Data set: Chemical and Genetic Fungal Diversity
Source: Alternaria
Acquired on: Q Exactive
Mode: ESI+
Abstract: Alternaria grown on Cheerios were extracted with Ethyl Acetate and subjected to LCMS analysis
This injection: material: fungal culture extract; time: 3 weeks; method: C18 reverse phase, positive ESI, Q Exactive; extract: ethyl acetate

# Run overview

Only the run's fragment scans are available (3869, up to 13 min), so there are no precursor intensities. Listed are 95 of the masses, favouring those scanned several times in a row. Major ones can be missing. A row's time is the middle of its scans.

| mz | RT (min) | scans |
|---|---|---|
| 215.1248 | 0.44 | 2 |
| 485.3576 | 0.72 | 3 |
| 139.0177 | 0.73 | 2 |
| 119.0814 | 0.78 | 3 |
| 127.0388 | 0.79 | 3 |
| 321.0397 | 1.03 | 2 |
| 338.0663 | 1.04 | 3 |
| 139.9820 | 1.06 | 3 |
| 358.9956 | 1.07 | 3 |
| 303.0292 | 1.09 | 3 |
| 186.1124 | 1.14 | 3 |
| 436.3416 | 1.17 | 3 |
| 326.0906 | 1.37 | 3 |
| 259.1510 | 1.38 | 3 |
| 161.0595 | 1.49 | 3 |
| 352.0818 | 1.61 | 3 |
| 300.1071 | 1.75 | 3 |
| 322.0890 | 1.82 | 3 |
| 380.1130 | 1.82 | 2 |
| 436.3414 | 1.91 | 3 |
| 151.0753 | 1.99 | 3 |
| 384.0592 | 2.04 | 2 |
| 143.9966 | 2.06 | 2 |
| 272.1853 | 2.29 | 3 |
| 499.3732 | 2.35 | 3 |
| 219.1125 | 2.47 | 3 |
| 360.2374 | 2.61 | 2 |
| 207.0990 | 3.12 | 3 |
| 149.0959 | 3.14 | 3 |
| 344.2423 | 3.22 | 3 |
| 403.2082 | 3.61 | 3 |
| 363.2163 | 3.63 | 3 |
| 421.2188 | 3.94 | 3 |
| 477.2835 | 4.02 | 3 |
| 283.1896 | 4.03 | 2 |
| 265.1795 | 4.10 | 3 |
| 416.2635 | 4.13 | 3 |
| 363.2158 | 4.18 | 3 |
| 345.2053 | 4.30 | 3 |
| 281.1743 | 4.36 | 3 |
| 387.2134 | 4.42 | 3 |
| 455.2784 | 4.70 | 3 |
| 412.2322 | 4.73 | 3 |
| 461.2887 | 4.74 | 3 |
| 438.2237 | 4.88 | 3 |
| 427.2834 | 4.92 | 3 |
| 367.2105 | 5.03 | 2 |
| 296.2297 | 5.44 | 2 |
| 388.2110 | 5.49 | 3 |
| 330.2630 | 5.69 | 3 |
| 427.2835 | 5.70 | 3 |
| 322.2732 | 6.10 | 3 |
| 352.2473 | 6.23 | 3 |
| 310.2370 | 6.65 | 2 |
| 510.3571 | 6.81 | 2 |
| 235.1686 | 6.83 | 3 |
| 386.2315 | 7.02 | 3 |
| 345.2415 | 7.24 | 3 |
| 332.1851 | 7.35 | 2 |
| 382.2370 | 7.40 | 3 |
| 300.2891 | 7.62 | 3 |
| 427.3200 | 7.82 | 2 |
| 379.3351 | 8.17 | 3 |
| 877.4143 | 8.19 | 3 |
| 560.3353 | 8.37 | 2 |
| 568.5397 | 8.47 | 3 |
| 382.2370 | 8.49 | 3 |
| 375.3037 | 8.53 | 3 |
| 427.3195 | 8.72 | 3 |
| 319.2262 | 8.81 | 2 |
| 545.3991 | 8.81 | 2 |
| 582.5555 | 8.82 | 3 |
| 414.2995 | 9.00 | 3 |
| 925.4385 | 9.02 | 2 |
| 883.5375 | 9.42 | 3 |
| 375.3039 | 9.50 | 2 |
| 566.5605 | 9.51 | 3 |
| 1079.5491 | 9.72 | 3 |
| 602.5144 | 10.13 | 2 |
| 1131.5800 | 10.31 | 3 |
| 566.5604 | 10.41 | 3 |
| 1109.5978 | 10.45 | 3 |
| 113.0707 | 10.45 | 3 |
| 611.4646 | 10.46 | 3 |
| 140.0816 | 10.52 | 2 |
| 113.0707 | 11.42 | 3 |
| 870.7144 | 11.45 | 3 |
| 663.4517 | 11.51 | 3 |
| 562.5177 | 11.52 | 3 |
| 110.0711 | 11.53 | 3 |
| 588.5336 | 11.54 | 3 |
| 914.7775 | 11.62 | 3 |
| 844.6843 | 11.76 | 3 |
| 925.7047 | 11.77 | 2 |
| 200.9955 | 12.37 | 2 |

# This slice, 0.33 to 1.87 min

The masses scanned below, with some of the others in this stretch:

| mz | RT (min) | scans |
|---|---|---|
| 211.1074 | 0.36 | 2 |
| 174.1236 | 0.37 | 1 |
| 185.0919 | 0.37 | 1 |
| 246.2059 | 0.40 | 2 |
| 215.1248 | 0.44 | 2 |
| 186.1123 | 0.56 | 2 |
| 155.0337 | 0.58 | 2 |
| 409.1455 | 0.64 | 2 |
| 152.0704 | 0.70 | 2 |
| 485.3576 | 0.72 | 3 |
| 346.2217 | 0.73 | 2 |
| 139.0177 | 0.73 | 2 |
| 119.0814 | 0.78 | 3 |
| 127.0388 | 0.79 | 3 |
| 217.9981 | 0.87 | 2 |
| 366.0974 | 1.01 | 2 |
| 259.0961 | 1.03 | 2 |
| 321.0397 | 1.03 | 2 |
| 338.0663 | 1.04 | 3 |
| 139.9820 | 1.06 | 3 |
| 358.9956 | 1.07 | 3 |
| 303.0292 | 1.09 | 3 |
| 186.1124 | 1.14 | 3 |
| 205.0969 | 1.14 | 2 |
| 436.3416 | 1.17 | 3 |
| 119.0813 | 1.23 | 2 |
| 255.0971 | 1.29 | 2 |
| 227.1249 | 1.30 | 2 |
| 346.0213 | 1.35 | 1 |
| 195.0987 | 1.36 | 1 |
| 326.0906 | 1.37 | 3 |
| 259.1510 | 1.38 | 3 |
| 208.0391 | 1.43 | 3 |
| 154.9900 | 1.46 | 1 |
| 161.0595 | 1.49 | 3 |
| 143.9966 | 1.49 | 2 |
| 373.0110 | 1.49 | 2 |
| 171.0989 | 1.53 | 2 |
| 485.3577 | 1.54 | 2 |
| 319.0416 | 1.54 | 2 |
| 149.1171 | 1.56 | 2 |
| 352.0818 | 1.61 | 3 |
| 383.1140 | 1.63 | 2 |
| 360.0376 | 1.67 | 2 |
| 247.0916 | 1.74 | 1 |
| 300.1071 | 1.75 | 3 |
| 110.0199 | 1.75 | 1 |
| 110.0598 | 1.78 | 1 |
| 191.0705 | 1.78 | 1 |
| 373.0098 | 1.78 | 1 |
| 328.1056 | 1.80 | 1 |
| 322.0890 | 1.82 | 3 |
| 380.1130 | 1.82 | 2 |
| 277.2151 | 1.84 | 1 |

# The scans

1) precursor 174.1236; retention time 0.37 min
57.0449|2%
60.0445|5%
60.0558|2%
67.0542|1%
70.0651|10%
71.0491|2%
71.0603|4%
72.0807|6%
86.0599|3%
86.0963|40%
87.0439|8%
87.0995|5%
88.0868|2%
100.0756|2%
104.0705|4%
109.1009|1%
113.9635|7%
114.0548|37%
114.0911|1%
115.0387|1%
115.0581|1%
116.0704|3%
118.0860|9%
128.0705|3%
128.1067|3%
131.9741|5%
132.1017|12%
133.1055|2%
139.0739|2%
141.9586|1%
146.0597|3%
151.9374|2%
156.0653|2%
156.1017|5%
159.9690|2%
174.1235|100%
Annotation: C7H16N3O2+; most likely C7H15N3O2 as [M+H]+. No structure assigned. (p = 0.90).
Peak assignments: 174.1235: C7H16N3O2+ precursor | 132.1017: C6H14NO2+ loss of CH2N2 | 128.0705: C6H10NO2+ loss of CH6N2 | 118.0860: C5H12NO2+ loss of C2H4N2 | 116.0704: C5H10NO2+ loss of C2H6N2 | 114.0548: C5H8NO2+ loss of C2H8N2 | 104.0705: C4H10NO2+ loss of C3H6N2 | 88.0868: C3H10N3+ loss of C4H6O2 | 87.0439: C4H7O2+ loss of C3H9N3 | 86.0963: C5H12N+ loss of C2H4N2O2 | 86.0599: C4H8NO+ loss of C3H8N2O | 72.0807: C4H10N+ | 71.0603: C3H7N2+ | 71.0491: C4H7O+ | 70.0651: C4H8N+ | 60.0445: C2H6NO+ | 57.0449: C2H5N2+
Chance of each structure for C7H15N3O2 [M+H]+: N-amidino-leucine, CC(C)CC(NC(=N)N)C(=O)O (0.15) | N-amidino-isoleucine, CCC(C)C(NC(=N)N)C(=O)O (0.06) | CN=C(NC)NCCCC(=O)O (in silico) (0.05) | CC(C)C(C(=O)O)N(C)C(=N)N (in silico) (0.04) | none of these (0.70)

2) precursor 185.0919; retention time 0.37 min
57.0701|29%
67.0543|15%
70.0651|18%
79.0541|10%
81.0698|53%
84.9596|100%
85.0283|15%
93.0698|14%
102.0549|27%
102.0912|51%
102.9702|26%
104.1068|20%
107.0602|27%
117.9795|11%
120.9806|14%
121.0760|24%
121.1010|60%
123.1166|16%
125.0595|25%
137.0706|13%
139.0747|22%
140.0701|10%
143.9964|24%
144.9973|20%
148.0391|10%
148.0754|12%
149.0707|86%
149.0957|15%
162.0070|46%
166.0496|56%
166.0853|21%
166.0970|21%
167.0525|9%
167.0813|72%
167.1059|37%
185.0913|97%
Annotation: Best ion formula, uncertain: C8H13N2O3+.

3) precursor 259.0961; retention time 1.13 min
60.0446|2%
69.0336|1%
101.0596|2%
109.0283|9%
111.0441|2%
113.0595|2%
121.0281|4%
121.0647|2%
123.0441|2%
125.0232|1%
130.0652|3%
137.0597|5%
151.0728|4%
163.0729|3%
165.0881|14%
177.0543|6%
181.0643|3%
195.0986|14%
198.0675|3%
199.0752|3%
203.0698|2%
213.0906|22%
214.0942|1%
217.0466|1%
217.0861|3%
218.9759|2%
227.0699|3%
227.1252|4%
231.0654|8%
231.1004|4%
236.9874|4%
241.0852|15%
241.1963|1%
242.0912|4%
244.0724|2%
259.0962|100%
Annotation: C15H15O4+; most likely C15H14O4 as [M+H]+. No structure assigned. (p = 0.79).
Peak assignments: 259.0962: C15H15O4+ precursor | 241.0852: C15H13O3+ loss of H2O | 231.1004: C14H15O3+ loss of CO | 231.0654: C13H11O4+ loss of C2H4 | 227.0699: C14H11O3+ loss of CH4O | 217.0861: C13H13O3+ loss of C2H2O | 213.0906: C14H13O2+ loss of CH2O2 | 203.0698: C12H11O3+ loss of C3H4O | 199.0752: C13H11O2+ loss of C2H4O2 | 198.0675: C13H10O2+• | 181.0643: C13H9O+ loss of C2H6O3 | 177.0543: C10H9O3+ loss of C5H6O | 137.0597: C8H9O2+ | 125.0232: C6H5O3+ | 123.0441: C7H7O2+ | 121.0647: C8H9O+ | 121.0281: C7H5O2+ | 113.0595: C6H9O2+ | 111.0441: C6H7O2+ | 109.0283: C6H5O2+ | 101.0596: C5H9O2+ | 69.0336: C4H5O+

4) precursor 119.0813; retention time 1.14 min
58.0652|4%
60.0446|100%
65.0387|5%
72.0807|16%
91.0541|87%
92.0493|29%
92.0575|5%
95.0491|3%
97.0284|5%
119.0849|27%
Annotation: The ion is C4H11N2O2+.

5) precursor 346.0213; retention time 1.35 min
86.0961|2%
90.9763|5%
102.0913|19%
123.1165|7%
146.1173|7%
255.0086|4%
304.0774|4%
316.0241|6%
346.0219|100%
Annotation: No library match. Formula candidates: C12H17BrN3O2S+ 0.14. Low-mass fragments fit 123.1165 C9H15+, 102.0913 C5H12NO+, 86.0961 C5H12N+.

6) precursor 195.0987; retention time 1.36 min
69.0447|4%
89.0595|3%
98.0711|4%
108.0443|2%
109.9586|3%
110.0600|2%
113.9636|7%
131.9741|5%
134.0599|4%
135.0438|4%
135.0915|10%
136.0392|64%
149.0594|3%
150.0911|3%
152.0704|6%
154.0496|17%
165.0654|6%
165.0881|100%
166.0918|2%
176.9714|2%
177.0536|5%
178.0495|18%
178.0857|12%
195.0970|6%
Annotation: Best ion formula, uncertain: C9H16NaO3+. A better scan would help confirm this. Much of the strong signal is not assigned to this ion.

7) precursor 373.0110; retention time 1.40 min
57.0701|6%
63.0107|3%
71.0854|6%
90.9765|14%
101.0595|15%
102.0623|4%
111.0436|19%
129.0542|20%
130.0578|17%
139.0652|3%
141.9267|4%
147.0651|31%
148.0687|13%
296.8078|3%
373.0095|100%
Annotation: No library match. No formula scored well. Low-mass fragments fit 147.0651 C6H11O4+, 129.0542 C6H9O3+, 111.0436 C6H7O2+, 101.0595 C5H9O2+, 71.0854 C5H11+, 57.0701 C4H9+.

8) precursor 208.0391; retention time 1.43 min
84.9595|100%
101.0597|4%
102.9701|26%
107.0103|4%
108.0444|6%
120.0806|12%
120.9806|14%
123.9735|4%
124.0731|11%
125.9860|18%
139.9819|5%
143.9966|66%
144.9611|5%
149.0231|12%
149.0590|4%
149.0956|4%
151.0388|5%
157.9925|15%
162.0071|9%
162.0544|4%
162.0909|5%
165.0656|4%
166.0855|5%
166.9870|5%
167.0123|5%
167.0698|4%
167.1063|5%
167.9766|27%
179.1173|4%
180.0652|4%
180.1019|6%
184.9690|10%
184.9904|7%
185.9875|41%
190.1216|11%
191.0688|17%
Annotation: Likely inorganic or metal-containing ion. A better scan would help confirm this. (p = 0.78)

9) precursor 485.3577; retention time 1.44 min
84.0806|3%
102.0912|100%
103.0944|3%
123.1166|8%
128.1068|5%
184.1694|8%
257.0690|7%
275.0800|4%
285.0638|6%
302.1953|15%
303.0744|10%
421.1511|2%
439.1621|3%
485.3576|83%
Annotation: Likely CC1(C)CC(OC(=O)CCC(=O)OC2CC(C)(C)N(CCO)C(C)(C)C2)CC(C)(C)N1CCO (C26H48N2O6, [M+H]+). (p = 0.71). Likely class: Piperidines.
Peak assignments: 485.3576: C26H49N2O6+ precursor | 302.1953: C15H28NO5+ (*OC(=O)CCC(=O)OC1CC(C)(C)N(CCO)C(C)(C)C1) | 184.1694: C11H22NO+ (*C1CC(C)(C)N(CCO)C(C)(C)C1) | 128.1068: C7H14NO+ | 123.1166: C9H15+ | 102.0912: C5H12NO+
Chance of each structure for C26H48N2O6 [M+H]+: CC1(C)CC(OC(=O)CCC(=O)OC2CC(C)(C)N(CCO)C(C)(C)C2)CC(C)(C)N1CCO (0.71) | CCON1C(C)(C)CC(OC(=O)CCC(=O)OC2CC(C)(C)N(OCC)C(C)(C)C2)CC1(C)C (0.04) | none of these (0.25)

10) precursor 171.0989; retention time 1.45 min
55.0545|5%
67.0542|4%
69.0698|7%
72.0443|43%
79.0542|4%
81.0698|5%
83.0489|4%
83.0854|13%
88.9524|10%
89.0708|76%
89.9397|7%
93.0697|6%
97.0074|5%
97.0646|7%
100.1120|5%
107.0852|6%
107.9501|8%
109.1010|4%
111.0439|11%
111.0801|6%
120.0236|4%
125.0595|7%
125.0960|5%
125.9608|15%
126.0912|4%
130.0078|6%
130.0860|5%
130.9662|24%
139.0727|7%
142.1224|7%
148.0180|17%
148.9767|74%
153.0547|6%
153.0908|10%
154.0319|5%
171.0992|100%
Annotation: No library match. No formula scored well. Low-mass fragments fit 130.0860 C6H12NO2+, 126.0912 C7H12NO+, 125.0595 C7H9O2+, 111.0439 C6H7O2+, 97.0646 C6H9O+.

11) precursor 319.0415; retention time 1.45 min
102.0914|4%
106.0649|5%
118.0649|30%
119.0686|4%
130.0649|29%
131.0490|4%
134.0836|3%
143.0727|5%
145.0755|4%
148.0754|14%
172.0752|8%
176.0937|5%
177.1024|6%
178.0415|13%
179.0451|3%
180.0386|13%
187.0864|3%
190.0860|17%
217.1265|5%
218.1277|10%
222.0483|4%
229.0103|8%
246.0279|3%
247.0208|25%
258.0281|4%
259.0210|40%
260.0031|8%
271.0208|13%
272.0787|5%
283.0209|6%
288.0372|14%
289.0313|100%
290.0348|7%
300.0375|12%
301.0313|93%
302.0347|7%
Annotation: Likely metal adduct ion. (p = 0.62)

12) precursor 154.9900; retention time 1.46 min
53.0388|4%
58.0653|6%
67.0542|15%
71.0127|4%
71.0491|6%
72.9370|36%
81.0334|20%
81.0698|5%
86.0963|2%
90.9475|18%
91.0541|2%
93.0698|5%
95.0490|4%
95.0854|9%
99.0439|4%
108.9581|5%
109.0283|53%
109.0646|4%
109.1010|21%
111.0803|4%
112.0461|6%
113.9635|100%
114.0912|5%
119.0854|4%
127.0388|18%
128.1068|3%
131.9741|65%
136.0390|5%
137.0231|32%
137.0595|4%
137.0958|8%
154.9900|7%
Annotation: Likely iron adduct ion: FeC4H7N2O+. (p = 0.93)

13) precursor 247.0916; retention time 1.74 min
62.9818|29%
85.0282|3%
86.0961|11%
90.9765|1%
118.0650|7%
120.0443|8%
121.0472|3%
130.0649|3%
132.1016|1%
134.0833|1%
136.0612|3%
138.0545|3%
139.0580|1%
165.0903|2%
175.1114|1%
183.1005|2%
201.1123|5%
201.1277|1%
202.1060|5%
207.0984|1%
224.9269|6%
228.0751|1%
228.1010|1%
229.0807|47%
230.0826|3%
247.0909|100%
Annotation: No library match. No formula scored well. Neutral losses: H2O to 229.0807. Low-mass fragments fit 138.0545 C7H8NO2+, 136.0612 C5H6N5+, 130.0649 C9H8N+, 118.0650 C8H8N+, 86.0961 C5H12N+, 85.0282 C4H5O2+.

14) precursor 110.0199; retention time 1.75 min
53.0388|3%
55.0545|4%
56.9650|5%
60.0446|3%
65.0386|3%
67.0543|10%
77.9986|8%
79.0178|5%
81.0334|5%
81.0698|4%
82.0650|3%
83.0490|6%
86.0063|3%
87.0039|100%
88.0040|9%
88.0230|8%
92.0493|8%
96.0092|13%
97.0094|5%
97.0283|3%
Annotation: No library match. No formula scored well.

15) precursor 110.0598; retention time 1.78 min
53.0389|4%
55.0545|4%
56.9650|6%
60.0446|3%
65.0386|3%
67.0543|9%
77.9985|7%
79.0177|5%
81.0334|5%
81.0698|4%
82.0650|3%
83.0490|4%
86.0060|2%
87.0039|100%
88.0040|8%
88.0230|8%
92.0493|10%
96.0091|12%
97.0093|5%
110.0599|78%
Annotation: The ion is C6H8NO+. Much of the strong signal is not assigned to this ion.

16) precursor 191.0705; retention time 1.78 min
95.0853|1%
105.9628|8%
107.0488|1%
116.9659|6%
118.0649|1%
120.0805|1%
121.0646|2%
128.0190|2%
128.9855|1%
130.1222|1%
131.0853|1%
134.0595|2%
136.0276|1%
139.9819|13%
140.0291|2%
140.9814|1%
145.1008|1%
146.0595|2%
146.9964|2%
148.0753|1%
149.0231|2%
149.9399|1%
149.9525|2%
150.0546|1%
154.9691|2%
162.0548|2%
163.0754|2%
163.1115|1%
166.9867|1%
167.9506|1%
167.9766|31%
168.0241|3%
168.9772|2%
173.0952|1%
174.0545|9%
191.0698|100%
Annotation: Best ion formula, uncertain: C11H11O3+. A better scan would help confirm this.

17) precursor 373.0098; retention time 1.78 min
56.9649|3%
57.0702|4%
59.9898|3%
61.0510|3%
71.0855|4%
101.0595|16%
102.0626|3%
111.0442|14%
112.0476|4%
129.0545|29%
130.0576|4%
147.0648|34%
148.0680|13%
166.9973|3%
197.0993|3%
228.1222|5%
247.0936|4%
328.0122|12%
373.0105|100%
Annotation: Best ion formula, uncertain: C13H16Cl2KN2O4+. Another ion of the same compound would help confirm this. (p = 0.60).
Peak assignments: 373.0105: C13H16Cl2KN2O4+ precursor | 147.0648: C6H11O4+ | 129.0545: C6H9O3+ | 111.0442: C6H7O2+ | 101.0595: C5H9O2+ | 71.0855: C5H11+ | 57.0702: C4H9+

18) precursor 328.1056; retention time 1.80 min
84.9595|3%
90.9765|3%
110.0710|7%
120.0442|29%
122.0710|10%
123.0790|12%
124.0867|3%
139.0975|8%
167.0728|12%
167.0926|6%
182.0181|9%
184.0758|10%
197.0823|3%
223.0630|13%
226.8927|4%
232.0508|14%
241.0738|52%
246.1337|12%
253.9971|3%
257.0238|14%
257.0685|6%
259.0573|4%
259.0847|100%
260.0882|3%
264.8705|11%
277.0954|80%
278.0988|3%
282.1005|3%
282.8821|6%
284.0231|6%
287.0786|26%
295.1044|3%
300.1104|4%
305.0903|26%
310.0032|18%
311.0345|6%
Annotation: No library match. No formula scored well. Low-mass fragments fit 167.0926 C7H11N4O+, 139.0975 C6H11N4+, 122.0710 C6H8N3+, 110.0710 C5H8N3+.

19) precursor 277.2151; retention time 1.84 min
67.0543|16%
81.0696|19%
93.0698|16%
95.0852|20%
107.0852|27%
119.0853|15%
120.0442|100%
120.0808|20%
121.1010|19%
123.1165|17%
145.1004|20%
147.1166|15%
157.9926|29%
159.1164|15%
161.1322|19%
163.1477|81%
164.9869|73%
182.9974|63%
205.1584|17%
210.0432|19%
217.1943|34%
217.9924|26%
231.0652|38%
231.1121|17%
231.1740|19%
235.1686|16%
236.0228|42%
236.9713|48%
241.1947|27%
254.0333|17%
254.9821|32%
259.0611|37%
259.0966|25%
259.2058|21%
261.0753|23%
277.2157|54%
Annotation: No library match. No formula scored well. Neutral losses: 2 H2O to 241.1947, C3H6 to 235.1686, C2H6O to 231.1740, C2H4O2 to 217.1943. Low-mass fragments fit 163.1477 C12H19+, 161.1322 C12H17+, 159.1164 C12H15+, 147.1166 C11H15+, 145.1004 C11H13+, 123.1165 C9H15+, 119.0853 C9H11+, 107.0852 C8H11+, 95.0852 C7H11+, 93.0698 C7H9+, 81.0696 C6H9+, 67.0543 C5H7+.

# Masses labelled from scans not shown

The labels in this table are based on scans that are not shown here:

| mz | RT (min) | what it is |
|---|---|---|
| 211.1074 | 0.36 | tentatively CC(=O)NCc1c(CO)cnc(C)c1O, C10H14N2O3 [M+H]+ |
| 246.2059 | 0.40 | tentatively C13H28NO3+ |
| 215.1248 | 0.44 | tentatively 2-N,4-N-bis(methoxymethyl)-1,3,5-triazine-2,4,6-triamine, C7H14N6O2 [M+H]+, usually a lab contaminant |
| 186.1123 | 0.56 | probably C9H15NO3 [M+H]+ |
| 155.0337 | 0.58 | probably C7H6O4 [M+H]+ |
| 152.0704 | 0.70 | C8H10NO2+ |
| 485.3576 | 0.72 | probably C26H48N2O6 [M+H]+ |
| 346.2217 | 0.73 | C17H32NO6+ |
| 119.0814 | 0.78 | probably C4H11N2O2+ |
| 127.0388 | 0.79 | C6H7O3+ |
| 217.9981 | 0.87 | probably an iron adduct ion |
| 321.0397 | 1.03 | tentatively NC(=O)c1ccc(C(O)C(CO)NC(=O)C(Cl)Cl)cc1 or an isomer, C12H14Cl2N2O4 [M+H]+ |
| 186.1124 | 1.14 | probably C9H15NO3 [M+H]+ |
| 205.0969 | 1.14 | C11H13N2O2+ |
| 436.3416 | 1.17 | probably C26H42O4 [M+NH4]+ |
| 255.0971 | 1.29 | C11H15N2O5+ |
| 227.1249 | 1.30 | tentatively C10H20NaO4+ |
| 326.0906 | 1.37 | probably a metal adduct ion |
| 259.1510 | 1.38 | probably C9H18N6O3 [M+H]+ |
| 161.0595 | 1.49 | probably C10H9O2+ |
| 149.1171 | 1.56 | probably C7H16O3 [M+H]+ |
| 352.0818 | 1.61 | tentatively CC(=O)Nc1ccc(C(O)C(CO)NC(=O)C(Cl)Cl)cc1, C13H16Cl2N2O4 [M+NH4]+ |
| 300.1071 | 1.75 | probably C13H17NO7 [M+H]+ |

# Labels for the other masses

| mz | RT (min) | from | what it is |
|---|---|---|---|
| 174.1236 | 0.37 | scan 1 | probably C7H15N3O2 [M+H]+ |
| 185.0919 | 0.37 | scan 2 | tentatively C8H13N2O3+ |
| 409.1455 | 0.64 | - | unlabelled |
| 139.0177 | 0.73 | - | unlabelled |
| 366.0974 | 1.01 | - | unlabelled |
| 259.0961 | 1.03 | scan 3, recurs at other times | probably C15H14O4 [M+H]+ (perhaps background, or a peak's tail) |
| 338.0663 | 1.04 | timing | probably [M+NH4]+ of the molecule that gives 321.0397 (tentatively NC(=O)c1ccc(C(O)C(CO)NC(=O)C(Cl)Cl)cc1 or an isomer) |
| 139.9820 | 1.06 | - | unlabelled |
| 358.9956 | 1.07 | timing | probably [M+K]+ of the molecule that gives 321.0397 (tentatively NC(=O)c1ccc(C(O)C(CO)NC(=O)C(Cl)Cl)cc1 or an isomer) |
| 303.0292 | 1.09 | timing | probably [M+H-H2O]+ of the molecule that gives 321.0397 (tentatively NC(=O)c1ccc(C(O)C(CO)NC(=O)C(Cl)Cl)cc1 or an isomer) |
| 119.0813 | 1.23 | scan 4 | probably C4H11N2O2+ |
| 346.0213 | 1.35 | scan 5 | unlabelled |
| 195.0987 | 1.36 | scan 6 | tentatively C9H16NaO3+ (the spectrum may be mixed) |
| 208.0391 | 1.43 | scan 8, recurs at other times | probably an inorganic or metal-containing ion (perhaps background, or a peak's tail) |
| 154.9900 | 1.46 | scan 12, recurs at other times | probably an iron adduct ion (perhaps background, or a peak's tail) |
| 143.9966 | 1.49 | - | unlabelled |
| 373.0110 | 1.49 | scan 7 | unlabelled |
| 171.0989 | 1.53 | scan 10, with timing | probably [M+Na]+ of the molecule that gives 149.1171 (C7H16O3) |
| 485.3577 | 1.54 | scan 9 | likely CC1(C)CC(OC(=O)CCC(=O)OC2CC(C)(C)N(CCO)C(C)(C)C2)CC(C)(C)N1CCO, C26H48N2O6 [M+H]+, usually a lab contaminant |
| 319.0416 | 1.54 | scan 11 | probably a metal adduct ion |
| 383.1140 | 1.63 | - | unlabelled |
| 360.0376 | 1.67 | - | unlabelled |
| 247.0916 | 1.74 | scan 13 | unlabelled |
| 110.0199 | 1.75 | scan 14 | unlabelled |
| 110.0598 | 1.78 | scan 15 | probably C6H8NO+ (the spectrum may be mixed) |
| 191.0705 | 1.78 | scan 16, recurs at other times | tentatively C11H11O3+ (perhaps background, or a peak's tail) |
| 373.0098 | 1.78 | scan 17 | tentatively C13H16Cl2KN2O4+ |
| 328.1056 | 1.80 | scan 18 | unlabelled |
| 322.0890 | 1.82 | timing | probably [M+Na]+ of the molecule that gives 300.1071 (C13H17NO7) |
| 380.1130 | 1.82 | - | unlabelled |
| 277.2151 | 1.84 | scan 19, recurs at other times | unlabelled (perhaps background, or a peak's tail) |

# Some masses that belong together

- At 1.03 min, 4 masses probably come from one molecule, tentatively NC(=O)c1ccc(C(O)C(CO)NC(=O)C(Cl)Cl)cc1 or an isomer (C12H14Cl2N2O4): 321.0397 [M+H]+, 338.0663 [M+NH4]+, 358.9956 [M+K]+ and 303.0292 [M+H-H2O]+.
- At 1.56 min, 2 masses probably come from one molecule, C7H16O3: 149.1171 [M+H]+ and 171.0989 [M+Na]+.
- At 1.75 min, 2 masses probably come from one molecule, C13H17NO7: 300.1071 [M+H]+ and 322.0890 [M+Na]+.